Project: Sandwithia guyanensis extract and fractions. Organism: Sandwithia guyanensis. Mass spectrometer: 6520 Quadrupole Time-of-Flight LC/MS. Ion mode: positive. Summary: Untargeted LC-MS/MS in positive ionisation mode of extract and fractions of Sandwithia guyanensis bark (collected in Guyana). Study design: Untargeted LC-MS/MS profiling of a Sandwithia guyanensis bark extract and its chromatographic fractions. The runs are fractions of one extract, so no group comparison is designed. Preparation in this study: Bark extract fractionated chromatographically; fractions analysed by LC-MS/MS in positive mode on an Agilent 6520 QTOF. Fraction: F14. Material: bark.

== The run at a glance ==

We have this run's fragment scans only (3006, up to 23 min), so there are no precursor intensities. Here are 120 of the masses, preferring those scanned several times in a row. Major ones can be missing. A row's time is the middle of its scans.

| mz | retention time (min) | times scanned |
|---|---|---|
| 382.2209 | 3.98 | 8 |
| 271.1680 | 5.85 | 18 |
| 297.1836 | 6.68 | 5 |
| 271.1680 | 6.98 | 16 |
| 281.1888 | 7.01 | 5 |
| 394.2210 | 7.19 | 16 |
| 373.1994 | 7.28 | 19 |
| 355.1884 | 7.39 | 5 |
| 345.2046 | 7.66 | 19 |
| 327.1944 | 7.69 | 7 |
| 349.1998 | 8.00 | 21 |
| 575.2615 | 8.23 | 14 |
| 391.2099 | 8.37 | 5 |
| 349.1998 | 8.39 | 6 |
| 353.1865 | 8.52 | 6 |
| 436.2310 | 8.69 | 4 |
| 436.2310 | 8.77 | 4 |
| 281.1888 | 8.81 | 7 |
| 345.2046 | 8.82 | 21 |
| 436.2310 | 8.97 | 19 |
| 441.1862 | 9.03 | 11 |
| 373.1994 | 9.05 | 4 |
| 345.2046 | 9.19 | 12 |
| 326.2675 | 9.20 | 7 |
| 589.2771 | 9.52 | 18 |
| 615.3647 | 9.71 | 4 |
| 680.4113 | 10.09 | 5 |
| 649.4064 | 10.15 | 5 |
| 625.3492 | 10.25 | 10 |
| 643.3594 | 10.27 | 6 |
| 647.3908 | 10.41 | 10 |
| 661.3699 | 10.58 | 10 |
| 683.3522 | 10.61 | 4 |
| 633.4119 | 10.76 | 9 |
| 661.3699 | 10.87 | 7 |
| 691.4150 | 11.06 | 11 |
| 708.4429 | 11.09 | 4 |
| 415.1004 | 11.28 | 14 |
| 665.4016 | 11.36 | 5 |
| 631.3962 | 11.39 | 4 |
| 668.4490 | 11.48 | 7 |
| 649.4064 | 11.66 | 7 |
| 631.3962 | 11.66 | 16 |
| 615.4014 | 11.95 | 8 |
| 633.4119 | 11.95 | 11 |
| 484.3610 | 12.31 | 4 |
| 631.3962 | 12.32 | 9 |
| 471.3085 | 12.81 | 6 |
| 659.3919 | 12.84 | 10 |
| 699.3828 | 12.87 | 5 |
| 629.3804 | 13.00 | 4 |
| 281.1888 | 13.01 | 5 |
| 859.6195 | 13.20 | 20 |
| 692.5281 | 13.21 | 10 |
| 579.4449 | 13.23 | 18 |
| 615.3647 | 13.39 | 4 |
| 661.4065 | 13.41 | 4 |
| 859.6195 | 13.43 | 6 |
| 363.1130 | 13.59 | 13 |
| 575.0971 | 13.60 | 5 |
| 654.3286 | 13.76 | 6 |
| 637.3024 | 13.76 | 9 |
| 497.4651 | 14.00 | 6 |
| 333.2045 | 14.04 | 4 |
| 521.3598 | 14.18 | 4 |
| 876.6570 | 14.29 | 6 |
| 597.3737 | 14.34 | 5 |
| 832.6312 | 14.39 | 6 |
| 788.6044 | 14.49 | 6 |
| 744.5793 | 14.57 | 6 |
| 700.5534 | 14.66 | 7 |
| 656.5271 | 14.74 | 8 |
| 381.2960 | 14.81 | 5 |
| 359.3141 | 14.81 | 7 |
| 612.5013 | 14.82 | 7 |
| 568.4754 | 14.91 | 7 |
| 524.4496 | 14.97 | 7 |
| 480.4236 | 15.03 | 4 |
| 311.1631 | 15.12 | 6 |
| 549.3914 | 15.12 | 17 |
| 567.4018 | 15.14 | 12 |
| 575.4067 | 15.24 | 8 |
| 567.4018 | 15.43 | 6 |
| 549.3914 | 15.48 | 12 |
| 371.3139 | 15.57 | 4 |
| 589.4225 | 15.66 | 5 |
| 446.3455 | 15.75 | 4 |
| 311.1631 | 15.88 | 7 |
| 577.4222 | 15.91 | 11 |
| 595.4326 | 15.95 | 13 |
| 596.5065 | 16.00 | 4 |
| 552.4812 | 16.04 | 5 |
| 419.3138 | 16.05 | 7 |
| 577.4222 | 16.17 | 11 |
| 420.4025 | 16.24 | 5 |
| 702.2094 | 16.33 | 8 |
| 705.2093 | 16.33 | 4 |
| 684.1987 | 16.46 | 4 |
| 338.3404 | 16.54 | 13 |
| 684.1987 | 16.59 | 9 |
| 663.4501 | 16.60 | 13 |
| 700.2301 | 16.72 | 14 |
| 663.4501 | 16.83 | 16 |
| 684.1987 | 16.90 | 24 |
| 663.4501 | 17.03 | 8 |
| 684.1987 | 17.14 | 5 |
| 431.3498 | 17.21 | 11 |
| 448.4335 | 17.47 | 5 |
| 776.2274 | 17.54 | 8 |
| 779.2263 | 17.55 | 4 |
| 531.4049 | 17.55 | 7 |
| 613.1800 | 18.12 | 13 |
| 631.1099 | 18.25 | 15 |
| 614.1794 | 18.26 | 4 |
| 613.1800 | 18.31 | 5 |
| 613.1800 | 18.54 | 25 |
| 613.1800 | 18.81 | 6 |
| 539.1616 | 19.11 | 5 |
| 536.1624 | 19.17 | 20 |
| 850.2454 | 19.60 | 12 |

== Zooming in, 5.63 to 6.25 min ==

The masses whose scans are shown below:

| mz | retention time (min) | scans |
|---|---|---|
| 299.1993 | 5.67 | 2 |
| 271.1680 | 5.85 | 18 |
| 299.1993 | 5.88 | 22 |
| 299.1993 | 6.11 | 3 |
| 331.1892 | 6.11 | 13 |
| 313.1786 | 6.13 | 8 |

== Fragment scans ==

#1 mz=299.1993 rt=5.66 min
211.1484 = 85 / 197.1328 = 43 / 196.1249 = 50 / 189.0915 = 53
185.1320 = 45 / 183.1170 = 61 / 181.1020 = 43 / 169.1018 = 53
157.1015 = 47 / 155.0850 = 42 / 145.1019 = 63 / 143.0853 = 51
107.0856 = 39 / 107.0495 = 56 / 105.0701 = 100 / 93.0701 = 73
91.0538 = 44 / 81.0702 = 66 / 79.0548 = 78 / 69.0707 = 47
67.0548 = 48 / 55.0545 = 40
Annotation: The ion is C20H27O2+.
Assigned peaks:
55.0545: C4H7+
67.0548: C5H7+
69.0707: C5H9+
79.0548: C6H7+
81.0702: C6H9+
91.0538: C7H7+
93.0701: C7H9+
105.0701: C8H9+ loss of C12H18O2
107.0495: C7H7O+ loss of C13H20O
107.0856: C8H11+ loss of C12H16O2
143.0853: C11H11+ loss of C9H16O2
145.1019: C11H13+ loss of C9H14O2
155.0850: C12H11+ loss of C8H16O2
157.1015: C12H13+ loss of C8H14O2
169.1018: C13H13+ loss of C7H14O2
181.1020: C14H13+ loss of C6H14O2
183.1170: C14H15+ loss of C6H12O2
185.1320: C14H17+ loss of C6H10O2
189.0915: C12H13O2+ loss of C8H14
196.1249: C15H16+•
197.1328: C15H17+ loss of C5H10O2
211.1484: C16H19+ loss of C4H8O2

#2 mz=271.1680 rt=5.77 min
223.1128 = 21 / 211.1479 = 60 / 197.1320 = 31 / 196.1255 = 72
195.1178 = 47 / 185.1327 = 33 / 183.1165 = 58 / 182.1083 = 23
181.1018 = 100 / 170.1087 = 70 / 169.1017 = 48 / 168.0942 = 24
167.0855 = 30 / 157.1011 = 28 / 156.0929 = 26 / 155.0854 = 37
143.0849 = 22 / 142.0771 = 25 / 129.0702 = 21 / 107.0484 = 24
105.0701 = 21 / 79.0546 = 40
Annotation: The ion is C18H23O2+.
Assigned peaks:
79.0546: C6H7+ loss of C12H16O2
105.0701: C8H9+ loss of C10H14O2
107.0484: C7H7O+ loss of C11H16O
129.0702: C10H9+ loss of C8H14O2
142.0771: C11H10+•
143.0849: C11H11+ loss of C7H12O2
155.0854: C12H11+ loss of C6H12O2
156.0929: C12H12+•
157.1011: C12H13+ loss of C6H10O2
167.0855: C13H11+ loss of C5H12O2
168.0942: C13H12+•
169.1017: C13H13+ loss of C5H10O2
170.1087: C13H14+•
181.1018: C14H13+ loss of C4H10O2
182.1083: C14H14+•
183.1165: C14H15+ loss of C4H8O2
185.1327: C14H17+ loss of C4H6O2
195.1178: C15H15+ loss of C3H8O2
196.1255: C15H16+•
197.1320: C15H17+ loss of C3H6O2
211.1479: C16H19+ loss of C2H4O2
223.1128: C16H15O+

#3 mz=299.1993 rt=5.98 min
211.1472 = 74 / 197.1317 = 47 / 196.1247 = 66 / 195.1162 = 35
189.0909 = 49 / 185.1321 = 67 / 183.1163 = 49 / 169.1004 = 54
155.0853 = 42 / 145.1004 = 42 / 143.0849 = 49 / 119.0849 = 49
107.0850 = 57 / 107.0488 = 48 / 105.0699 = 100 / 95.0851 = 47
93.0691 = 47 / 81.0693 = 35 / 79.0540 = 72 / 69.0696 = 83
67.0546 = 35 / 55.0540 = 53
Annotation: The ion is C20H27O2+.
Assigned peaks:
55.0540: C4H7+
67.0546: C5H7+
69.0696: C5H9+
79.0540: C6H7+
81.0693: C6H9+
93.0691: C7H9+
95.0851: C7H11+
105.0699: C8H9+ loss of C12H18O2
107.0488: C7H7O+ loss of C13H20O
107.0850: C8H11+ loss of C12H16O2
119.0849: C9H11+ loss of C11H16O2
143.0849: C11H11+ loss of C9H16O2
145.1004: C11H13+ loss of C9H14O2
155.0853: C12H11+ loss of C8H16O2
169.1004: C13H13+ loss of C7H14O2
183.1163: C14H15+ loss of C6H12O2
185.1321: C14H17+ loss of C6H10O2
189.0909: C12H13O2+ loss of C8H14
195.1162: C15H15+ loss of C5H12O2
196.1247: C15H16+•
197.1317: C15H17+ loss of C5H10O2
211.1472: C16H19+ loss of C4H8O2

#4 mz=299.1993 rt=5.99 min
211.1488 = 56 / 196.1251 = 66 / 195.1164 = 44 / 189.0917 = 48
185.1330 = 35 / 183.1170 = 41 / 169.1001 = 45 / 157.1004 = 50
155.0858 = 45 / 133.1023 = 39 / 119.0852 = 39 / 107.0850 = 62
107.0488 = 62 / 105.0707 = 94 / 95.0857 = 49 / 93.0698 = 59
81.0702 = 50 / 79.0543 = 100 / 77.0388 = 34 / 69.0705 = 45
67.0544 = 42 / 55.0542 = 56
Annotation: The ion is C20H27O2+.
Assigned peaks:
55.0542: C4H7+
67.0544: C5H7+
69.0705: C5H9+
77.0388: C6H5+
79.0543: C6H7+
81.0702: C6H9+
93.0698: C7H9+
95.0857: C7H11+
105.0707: C8H9+ loss of C12H18O2
107.0488: C7H7O+ loss of C13H20O
107.0850: C8H11+ loss of C12H16O2
119.0852: C9H11+ loss of C11H16O2
155.0858: C12H11+ loss of C8H16O2
157.1004: C12H13+ loss of C8H14O2
183.1170: C14H15+ loss of C6H12O2
185.1330: C14H17+ loss of C6H10O2
189.0917: C12H13O2+ loss of C8H14
195.1164: C15H15+ loss of C5H12O2
196.1251: C15H16+•
211.1488: C16H19+ loss of C4H8O2

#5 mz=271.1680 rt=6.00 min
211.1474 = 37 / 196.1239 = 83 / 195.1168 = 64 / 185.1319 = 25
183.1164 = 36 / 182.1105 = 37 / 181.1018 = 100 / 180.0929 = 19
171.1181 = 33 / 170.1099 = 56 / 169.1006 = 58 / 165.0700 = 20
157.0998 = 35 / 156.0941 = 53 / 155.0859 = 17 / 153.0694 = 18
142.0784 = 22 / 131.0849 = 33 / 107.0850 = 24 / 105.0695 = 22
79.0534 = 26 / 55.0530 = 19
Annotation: The ion is C18H23O2+.
Assigned peaks:
79.0534: C6H7+ loss of C12H16O2
105.0695: C8H9+ loss of C10H14O2
107.0850: C8H11+ loss of C10H12O2
131.0849: C10H11+ loss of C8H12O2
142.0784: C11H10+•
153.0694: C12H9+ loss of C6H14O2
155.0859: C12H11+ loss of C6H12O2
156.0941: C12H12+•
169.1006: C13H13+ loss of C5H10O2
170.1099: C13H14+•
180.0929: C14H12+•
181.1018: C14H13+ loss of C4H10O2
183.1164: C14H15+ loss of C4H8O2
185.1319: C14H17+ loss of C4H6O2
195.1168: C15H15+ loss of C3H8O2
196.1239: C15H16+•
211.1474: C16H19+ loss of C2H4O2

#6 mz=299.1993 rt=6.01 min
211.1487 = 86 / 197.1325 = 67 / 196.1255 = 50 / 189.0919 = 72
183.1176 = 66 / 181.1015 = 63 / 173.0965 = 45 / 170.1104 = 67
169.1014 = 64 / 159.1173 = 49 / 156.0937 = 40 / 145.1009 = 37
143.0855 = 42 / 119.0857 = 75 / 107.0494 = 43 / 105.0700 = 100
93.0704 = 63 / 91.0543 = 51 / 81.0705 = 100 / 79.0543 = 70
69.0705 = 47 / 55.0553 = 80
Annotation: The ion is C20H27O2+.
Assigned peaks:
69.0705: C5H9+
79.0543: C6H7+
81.0705: C6H9+
91.0543: C7H7+
93.0704: C7H9+
105.0700: C8H9+ loss of C12H18O2
107.0494: C7H7O+ loss of C13H20O
119.0857: C9H11+ loss of C11H16O2
143.0855: C11H11+ loss of C9H16O2
145.1009: C11H13+ loss of C9H14O2
156.0937: C12H12+•
159.1173: C12H15+ loss of C8H12O2
169.1014: C13H13+ loss of C7H14O2
173.0965: C12H13O+ loss of C8H14O
181.1015: C14H13+ loss of C6H14O2
183.1176: C14H15+ loss of C6H12O2
189.0919: C12H13O2+ loss of C8H14
196.1255: C15H16+•
197.1325: C15H17+ loss of C5H10O2
211.1487: C16H19+ loss of C4H8O2

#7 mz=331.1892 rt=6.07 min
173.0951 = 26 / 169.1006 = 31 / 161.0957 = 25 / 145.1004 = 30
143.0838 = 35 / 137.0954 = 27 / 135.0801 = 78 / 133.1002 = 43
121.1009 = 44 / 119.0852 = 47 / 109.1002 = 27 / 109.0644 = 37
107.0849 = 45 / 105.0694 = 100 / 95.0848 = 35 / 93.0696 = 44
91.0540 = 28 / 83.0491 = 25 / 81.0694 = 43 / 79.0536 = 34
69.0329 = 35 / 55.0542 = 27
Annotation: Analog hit: Canrenoic acid | CC12CCC(=O)C=C1C=CC1C2CCC2(C)C1CCC2(O)CCC(=O)O | [M+H]+ | delta -28.0313 | -C2H4. Likely C20H26O4, observed as [M+H]+. The scaffold is a hypothesis.
Assigned peaks:
55.0542: C4H7+
69.0329: C4H5O+
79.0536: C6H7+
81.0694: C6H9+
83.0491: C5H7O+
91.0540: C7H7+
93.0696: C7H9+
95.0848: C7H11+
105.0694: C8H9+
107.0849: C8H11+
109.0644: C7H9O+
119.0852: C9H11+
121.1009: C9H13+
135.0801: C9H11O+ loss of C11H16O3
145.1004: C11H13+ loss of C9H14O4
161.0957: C11H13O+ loss of C9H14O3
169.1006: C13H13+ loss of C7H14O4

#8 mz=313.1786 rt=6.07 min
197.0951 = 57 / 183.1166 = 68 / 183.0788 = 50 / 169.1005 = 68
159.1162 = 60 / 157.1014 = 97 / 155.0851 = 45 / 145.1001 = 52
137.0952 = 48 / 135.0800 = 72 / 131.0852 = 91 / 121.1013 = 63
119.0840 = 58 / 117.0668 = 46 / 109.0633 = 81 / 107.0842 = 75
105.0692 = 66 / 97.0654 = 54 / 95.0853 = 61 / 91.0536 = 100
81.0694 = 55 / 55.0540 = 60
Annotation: The ion is C20H25O3+.
Assigned peaks:
55.0540: C4H7+
81.0694: C6H9+
91.0536: C7H7+
95.0853: C7H11+
97.0654: C6H9O+
105.0692: C8H9+
121.1013: C9H13+ loss of C11H12O3
131.0852: C10H11+ loss of C10H14O3
135.0800: C9H11O+ loss of C11H14O2
137.0952: C9H13O+ loss of C11H12O2
155.0851: C12H11+ loss of C8H14O3
157.1014: C12H13+ loss of C8H12O3
159.1162: C12H15+ loss of C8H10O3
169.1005: C13H13+ loss of C7H12O3
183.1166: C14H15+ loss of C6H10O3

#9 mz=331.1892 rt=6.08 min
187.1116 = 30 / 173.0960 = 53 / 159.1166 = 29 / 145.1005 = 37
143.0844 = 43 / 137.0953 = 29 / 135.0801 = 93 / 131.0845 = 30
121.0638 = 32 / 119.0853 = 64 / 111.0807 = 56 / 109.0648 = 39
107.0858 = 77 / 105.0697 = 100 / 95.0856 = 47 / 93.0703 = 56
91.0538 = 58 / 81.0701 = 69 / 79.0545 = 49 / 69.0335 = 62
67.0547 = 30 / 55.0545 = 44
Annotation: Level 3: related to the [M+H]+ ion of 9-hydroxy-1,4a-dimethyl-7-propan-2-yl-2,3,4,9,10,10a-hexahydrophenanthrene-1-carboxylic acid, CC(C)c1ccc2c(c1)C(O)CC1C(C)(C(=O)O)CCCC21C, with +O -H2 (+13.9793 Da). Formula C20H26O4, [M+H]+. Likely change: CH2 oxidized to a carbonyl. The link is tentative.
Assigned peaks:
55.0545: C4H7+
67.0547: C5H7+
69.0335: C4H5O+
79.0545: C6H7+
81.0701: C6H9+
91.0538: C7H7+
93.0703: C7H9+
95.0856: C7H11+
105.0697: C8H9+
107.0858: C8H11+
109.0648: C7H9O+
119.0853: C9H11+
135.0801: C9H11O+ loss of C11H16O3
145.1005: C11H13+ loss of C9H14O4
159.1166: C12H15+ loss of C8H12O4
173.0960: C12H13O+ loss of C8H14O3
187.1116: C13H15O+ loss of C7H12O3

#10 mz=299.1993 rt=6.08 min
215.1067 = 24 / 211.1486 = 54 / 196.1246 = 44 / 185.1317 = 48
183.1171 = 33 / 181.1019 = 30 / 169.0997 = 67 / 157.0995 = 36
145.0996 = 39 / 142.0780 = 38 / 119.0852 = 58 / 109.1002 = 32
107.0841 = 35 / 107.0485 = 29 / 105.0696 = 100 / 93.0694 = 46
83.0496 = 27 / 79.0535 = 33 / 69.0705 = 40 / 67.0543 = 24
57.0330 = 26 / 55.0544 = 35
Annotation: The ion is C20H27O2+.
Assigned peaks:
55.0544: C4H7+
57.0330: C3H5O+
67.0543: C5H7+
69.0705: C5H9+
79.0535: C6H7+
83.0496: C5H7O+
93.0694: C7H9+
105.0696: C8H9+ loss of C12H18O2
107.0485: C7H7O+ loss of C13H20O
119.0852: C9H11+ loss of C11H16O2
142.0780: C11H10+•
181.1019: C14H13+ loss of C6H14O2
183.1171: C14H15+ loss of C6H12O2
185.1317: C14H17+ loss of C6H10O2
196.1246: C15H16+•
211.1486: C16H19+ loss of C4H8O2
215.1067: C14H15O2+ loss of C6H12

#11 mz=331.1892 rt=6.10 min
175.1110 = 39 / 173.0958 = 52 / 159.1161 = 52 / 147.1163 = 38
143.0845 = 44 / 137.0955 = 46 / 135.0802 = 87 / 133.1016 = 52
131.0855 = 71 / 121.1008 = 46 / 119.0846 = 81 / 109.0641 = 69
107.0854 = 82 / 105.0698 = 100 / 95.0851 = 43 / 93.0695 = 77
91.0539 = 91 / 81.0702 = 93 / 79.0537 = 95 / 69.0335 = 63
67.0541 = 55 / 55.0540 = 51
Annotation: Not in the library, but it fragments like 9-hydroxy-1,4a-dimethyl-7-propan-2-yl-2,3,4,9,10,10a-hexahydrophenanthrene-1-carboxylic acid (CC(C)c1ccc2c(c1)C(O)CC1C(C)(C(=O)O)CCCC21C) offset by +13.9793 = +O -H2. So [M+H]+ of C20H26O4. The scaffold is a hypothesis.
Assigned peaks:
55.0540: C4H7+
67.0541: C5H7+
69.0335: C4H5O+
79.0537: C6H7+
81.0702: C6H9+
91.0539: C7H7+
93.0695: C7H9+
95.0851: C7H11+
105.0698: C8H9+
107.0854: C8H11+
109.0641: C7H9O+
119.0846: C9H11+
121.1008: C9H13+
131.0855: C10H11+
133.1016: C10H13+ loss of C10H14O4
135.0802: C9H11O+ loss of C11H16O3
147.1163: C11H15+ loss of C9H12O4
159.1161: C12H15+ loss of C8H12O4
173.0958: C12H13O+ loss of C8H14O3
175.1110: C12H15O+ loss of C8H12O3

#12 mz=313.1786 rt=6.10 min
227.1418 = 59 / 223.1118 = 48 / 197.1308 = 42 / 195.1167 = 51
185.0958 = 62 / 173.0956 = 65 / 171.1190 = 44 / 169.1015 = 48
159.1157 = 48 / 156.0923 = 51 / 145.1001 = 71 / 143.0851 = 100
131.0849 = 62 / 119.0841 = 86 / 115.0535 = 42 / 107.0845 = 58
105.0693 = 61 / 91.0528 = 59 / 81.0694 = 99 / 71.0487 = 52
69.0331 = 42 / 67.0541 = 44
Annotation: The ion is C20H25O3+.
Assigned peaks:
67.0541: C5H7+
69.0331: C4H5O+
71.0487: C4H7O+
81.0694: C6H9+
105.0693: C8H9+
115.0535: C9H7+ loss of C11H18O3
131.0849: C10H11+ loss of C10H14O3
143.0851: C11H11+ loss of C9H14O3
169.1015: C13H13+ loss of C7H12O3
173.0956: C12H13O+ loss of C8H12O2
185.0958: C13H13O+ loss of C7H12O2
195.1167: C15H15+ loss of C5H10O3
223.1118: C16H15O+ loss of C4H10O2

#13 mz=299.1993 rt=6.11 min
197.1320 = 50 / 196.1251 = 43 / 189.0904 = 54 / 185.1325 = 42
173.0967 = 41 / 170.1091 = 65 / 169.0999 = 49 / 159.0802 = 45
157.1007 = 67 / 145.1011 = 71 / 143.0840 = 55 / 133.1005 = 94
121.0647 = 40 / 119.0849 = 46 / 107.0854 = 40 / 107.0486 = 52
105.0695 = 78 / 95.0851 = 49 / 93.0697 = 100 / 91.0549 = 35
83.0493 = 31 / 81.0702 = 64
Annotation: The ion is C20H27O2+.
Assigned peaks:
81.0702: C6H9+
83.0493: C5H7O+
91.0549: C7H7+
93.0697: C7H9+
95.0851: C7H11+
105.0695: C8H9+ loss of C12H18O2
107.0486: C7H7O+ loss of C13H20O
107.0854: C8H11+ loss of C12H16O2
119.0849: C9H11+ loss of C11H16O2
121.0647: C8H9O+ loss of C12H18O
133.1005: C10H13+ loss of C10H14O2
145.1011: C11H13+ loss of C9H14O2
157.1007: C12H13+ loss of C8H14O2
159.0802: C11H11O+ loss of C9H16O
170.1091: C13H14+•
173.0967: C12H13O+ loss of C8H14O
185.1325: C14H17+ loss of C6H10O2
189.0904: C12H13O2+ loss of C8H14
196.1251: C15H16+•
197.1320: C15H17+ loss of C5H10O2

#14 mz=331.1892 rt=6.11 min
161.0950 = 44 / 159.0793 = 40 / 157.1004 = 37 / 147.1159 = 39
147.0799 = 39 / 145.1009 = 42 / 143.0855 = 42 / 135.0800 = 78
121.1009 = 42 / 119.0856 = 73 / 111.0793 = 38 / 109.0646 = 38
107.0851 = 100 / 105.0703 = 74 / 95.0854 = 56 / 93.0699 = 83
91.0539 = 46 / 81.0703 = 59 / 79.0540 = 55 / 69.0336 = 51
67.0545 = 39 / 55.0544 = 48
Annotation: Likely formula C20H26O4 ([M+H]+, ion C20H27O4+).
Assigned peaks:
55.0544: C4H7+
67.0545: C5H7+
69.0336: C4H5O+
79.0540: C6H7+
81.0703: C6H9+
91.0539: C7H7+
93.0699: C7H9+
95.0854: C7H11+
105.0703: C8H9+
107.0851: C8H11+
109.0646: C7H9O+
119.0856: C9H11+
121.1009: C9H13+
135.0800: C9H11O+ loss of C11H16O3
143.0855: C11H11+ loss of C9H16O4
145.1009: C11H13+ loss of C9H14O4
147.0799: C10H11O+ loss of C10H16O3
157.1004: C12H13+ loss of C8H14O4

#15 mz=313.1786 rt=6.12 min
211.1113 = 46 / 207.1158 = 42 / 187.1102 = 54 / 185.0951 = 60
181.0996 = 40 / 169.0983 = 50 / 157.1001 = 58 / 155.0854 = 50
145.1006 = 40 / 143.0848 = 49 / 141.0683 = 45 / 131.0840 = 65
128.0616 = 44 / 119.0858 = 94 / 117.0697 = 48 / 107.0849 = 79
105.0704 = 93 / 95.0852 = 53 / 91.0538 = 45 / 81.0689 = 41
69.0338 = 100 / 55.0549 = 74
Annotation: The ion is C20H25O3+.
Possible structures for C20H24O3 [M+H]+ (probability):
trenbolone acetate, CC(=O)OC1CCC2C3CCC4=CC(=O)CCC4=C3C=CC12C: 16%
something else: 84%
Assigned peaks:
55.0549: C4H7+
69.0338: C4H5O+
91.0538: C7H7+
95.0852: C7H11+
105.0704: C8H9+
107.0849: C8H11+
117.0697: C9H9+ loss of C11H16O3
119.0858: C9H11+ loss of C11H14O3
128.0616: C10H8+•
143.0848: C11H11+ loss of C9H14O3
145.1006: C11H13+ loss of C9H12O3
155.0854: C12H11+ loss of C8H14O3
211.1113: C15H15O+ loss of C5H10O2

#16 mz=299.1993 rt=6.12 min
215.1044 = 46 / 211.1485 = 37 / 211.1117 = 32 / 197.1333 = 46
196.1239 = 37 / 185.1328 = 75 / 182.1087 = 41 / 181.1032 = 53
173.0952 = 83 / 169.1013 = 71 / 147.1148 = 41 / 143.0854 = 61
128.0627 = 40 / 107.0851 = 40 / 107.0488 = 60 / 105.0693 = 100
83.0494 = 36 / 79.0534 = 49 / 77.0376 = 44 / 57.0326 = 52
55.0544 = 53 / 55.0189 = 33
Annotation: The ion is C20H27O2+.
Assigned peaks:
55.0544: C4H7+
57.0326: C3H5O+
79.0534: C6H7+
83.0494: C5H7O+
105.0693: C8H9+ loss of C12H18O2
107.0488: C7H7O+ loss of C13H20O
107.0851: C8H11+ loss of C12H16O2
128.0627: C10H8+•
143.0854: C11H11+ loss of C9H16O2
169.1013: C13H13+ loss of C7H14O2
173.0952: C12H13O+ loss of C8H14O
182.1087: C14H14+•
185.1328: C14H17+ loss of C6H10O2
196.1239: C15H16+•
197.1333: C15H17+ loss of C5H10O2
211.1117: C15H15O+ loss of C5H12O
211.1485: C16H19+ loss of C4H8O2

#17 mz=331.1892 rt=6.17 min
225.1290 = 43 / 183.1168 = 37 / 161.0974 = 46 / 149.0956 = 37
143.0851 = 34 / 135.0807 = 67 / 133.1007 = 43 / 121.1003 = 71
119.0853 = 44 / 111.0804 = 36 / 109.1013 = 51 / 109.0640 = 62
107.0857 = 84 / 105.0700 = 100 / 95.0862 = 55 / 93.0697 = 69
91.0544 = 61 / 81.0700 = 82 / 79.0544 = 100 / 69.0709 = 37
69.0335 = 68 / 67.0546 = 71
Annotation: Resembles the [M+H]+ spectrum of 9-hydroxy-1,4a-dimethyl-7-propan-2-yl-2,3,4,9,10,10a-hexahydrophenanthrene-1-carboxylic acid (CC(C)c1ccc2c(c1)C(O)CC1C(C)(C(=O)O)CCCC21C, m/z 317.2111); the precursor differs by +O -H2. So [M+H]+ of C20H26O4. Reads as CH2 oxidized to a carbonyl. The scaffold is a hypothesis.
Assigned peaks:
67.0546: C5H7+
69.0335: C4H5O+
79.0544: C6H7+
81.0700: C6H9+
91.0544: C7H7+
93.0697: C7H9+
95.0862: C7H11+
105.0700: C8H9+
107.0857: C8H11+
109.0640: C7H9O+
109.1013: C8H13+
119.0853: C9H11+
121.1003: C9H13+
133.1007: C10H13+ loss of C10H14O4
135.0807: C9H11O+ loss of C11H16O3
143.0851: C11H11+ loss of C9H16O4
149.0956: C10H13O+ loss of C10H14O3
183.1168: C14H15+ loss of C6H12O4

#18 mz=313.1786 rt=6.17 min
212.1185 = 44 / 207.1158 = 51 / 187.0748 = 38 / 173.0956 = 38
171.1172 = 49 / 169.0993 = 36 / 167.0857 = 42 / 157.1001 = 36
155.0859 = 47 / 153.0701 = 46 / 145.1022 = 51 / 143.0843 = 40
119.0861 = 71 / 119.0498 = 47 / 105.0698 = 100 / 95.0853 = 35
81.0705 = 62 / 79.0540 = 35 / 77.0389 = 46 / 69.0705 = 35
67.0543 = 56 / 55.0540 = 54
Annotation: Likely formula C20H24O3 ([M+H]+, ion C20H25O3+).
Possible structures for C20H24O3 [M+H]+ (probability):
trenbolone acetate, CC(=O)OC1CCC2C3CCC4=CC(=O)CCC4=C3C=CC12C: 16%
C=C(C)C1CCC(=C)C2C3=C(CC(C)C3=O)C(=O)OC(C)=CC12: 9%
C=C(C)C1CCC(=C)C2C3=C(OC(=O)C(C)=CC12)C(C)CC3=O: 6%
C=C(C)C1CCC(=C)C2C3=C(CC(C)(O)C3=O)C(=O)C(C)=CC12: 4%
something else: 65%
Assigned peaks:
55.0540: C4H7+
67.0543: C5H7+
69.0705: C5H9+
77.0389: C6H5+
79.0540: C6H7+
81.0705: C6H9+
95.0853: C7H11+
105.0698: C8H9+
119.0498: C8H7O+ loss of C12H18O2
119.0861: C9H11+ loss of C11H14O3
145.1022: C11H13+ loss of C9H12O3
153.0701: C12H9+ loss of C8H16O3
155.0859: C12H11+ loss of C8H14O3
167.0857: C13H11+ loss of C7H14O3
171.1172: C13H15+ loss of C7H10O3
173.0956: C12H13O+ loss of C8H12O2
187.0748: C12H11O2+ loss of C8H14O

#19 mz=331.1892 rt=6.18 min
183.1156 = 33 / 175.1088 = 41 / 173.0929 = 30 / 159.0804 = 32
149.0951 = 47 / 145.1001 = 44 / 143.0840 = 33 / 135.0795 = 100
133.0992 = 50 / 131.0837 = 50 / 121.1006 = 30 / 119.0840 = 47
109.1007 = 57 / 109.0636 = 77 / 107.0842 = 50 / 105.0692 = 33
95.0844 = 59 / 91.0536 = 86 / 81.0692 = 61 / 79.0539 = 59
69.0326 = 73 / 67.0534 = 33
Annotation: The ion is C20H27O4+. A better scan would help confirm this.

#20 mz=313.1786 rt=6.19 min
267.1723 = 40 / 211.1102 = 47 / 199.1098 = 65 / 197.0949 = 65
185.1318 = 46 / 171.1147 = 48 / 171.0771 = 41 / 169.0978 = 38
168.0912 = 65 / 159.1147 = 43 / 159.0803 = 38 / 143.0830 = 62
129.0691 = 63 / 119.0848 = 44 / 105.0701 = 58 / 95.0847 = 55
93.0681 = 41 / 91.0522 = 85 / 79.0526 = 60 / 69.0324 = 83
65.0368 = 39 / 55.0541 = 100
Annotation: The ion is C20H25O3+.

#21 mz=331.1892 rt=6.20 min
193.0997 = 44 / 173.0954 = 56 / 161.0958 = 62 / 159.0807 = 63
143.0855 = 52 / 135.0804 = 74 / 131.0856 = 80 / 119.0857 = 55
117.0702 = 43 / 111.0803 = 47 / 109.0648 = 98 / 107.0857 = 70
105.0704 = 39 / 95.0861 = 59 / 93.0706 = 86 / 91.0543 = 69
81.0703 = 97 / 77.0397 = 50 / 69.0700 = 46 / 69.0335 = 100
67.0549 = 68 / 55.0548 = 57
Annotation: The ion is C20H27O4+.
Assigned peaks:
55.0548: C4H7+
67.0549: C5H7+
69.0335: C4H5O+
69.0700: C5H9+
81.0703: C6H9+
91.0543: C7H7+
93.0706: C7H9+
95.0861: C7H11+
105.0704: C8H9+
107.0857: C8H11+
109.0648: C7H9O+
111.0803: C7H11O+
117.0702: C9H9+
119.0857: C9H11+
131.0856: C10H11+
135.0804: C9H11O+ loss of C11H16O3
143.0855: C11H11+ loss of C9H16O4
159.0807: C11H11O+ loss of C9H16O3
161.0958: C11H13O+ loss of C9H14O3
173.0954: C12H13O+ loss of C8H14O3

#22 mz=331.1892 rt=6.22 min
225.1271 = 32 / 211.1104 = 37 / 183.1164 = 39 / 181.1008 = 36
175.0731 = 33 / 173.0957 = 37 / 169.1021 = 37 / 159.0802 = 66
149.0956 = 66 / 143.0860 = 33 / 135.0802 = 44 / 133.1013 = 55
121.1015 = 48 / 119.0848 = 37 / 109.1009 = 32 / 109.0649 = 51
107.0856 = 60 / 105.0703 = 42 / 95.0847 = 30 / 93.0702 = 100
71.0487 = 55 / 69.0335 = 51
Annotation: Level 3: related to the [M+H]+ ion of 9-hydroxy-1,4a-dimethyl-7-propan-2-yl-2,3,4,9,10,10a-hexahydrophenanthrene-1-carboxylic acid, CC(C)c1ccc2c(c1)C(O)CC1C(C)(C(=O)O)CCCC21C, with +O -H2 (+13.9793 Da). So [M+H]+ of C20H26O4. The scaffold is a hypothesis.
Assigned peaks:
69.0335: C4H5O+
93.0702: C7H9+
95.0847: C7H11+
105.0703: C8H9+
107.0856: C8H11+
109.0649: C7H9O+
109.1009: C8H13+
119.0848: C9H11+
121.1015: C9H13+
133.1013: C10H13+ loss of C10H14O4
135.0802: C9H11O+ loss of C11H16O3
143.0860: C11H11+ loss of C9H16O4
149.0956: C10H13O+ loss of C10H14O3
159.0802: C11H11O+ loss of C9H16O3
169.1021: C13H13+ loss of C7H14O4
173.0957: C12H13O+ loss of C8H14O3
183.1164: C14H15+ loss of C6H12O4

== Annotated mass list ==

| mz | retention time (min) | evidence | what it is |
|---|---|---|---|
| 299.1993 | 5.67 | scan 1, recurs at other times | C20H27O2+ (perhaps background, or a peak's tail) |
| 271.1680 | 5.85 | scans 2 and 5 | C18H23O2+ |
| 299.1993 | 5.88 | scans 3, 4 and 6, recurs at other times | C20H27O2+ (perhaps background, or a peak's tail) |
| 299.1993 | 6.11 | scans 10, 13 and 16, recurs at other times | C20H27O2+ (perhaps background, or a peak's tail) |
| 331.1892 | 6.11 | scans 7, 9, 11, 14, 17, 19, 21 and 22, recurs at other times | probably C20H26O4 [M+H]+ (perhaps background, or a peak's tail) |
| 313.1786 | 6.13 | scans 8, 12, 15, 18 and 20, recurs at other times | probably C20H24O3 [M+H]+ (perhaps background, or a peak's tail) |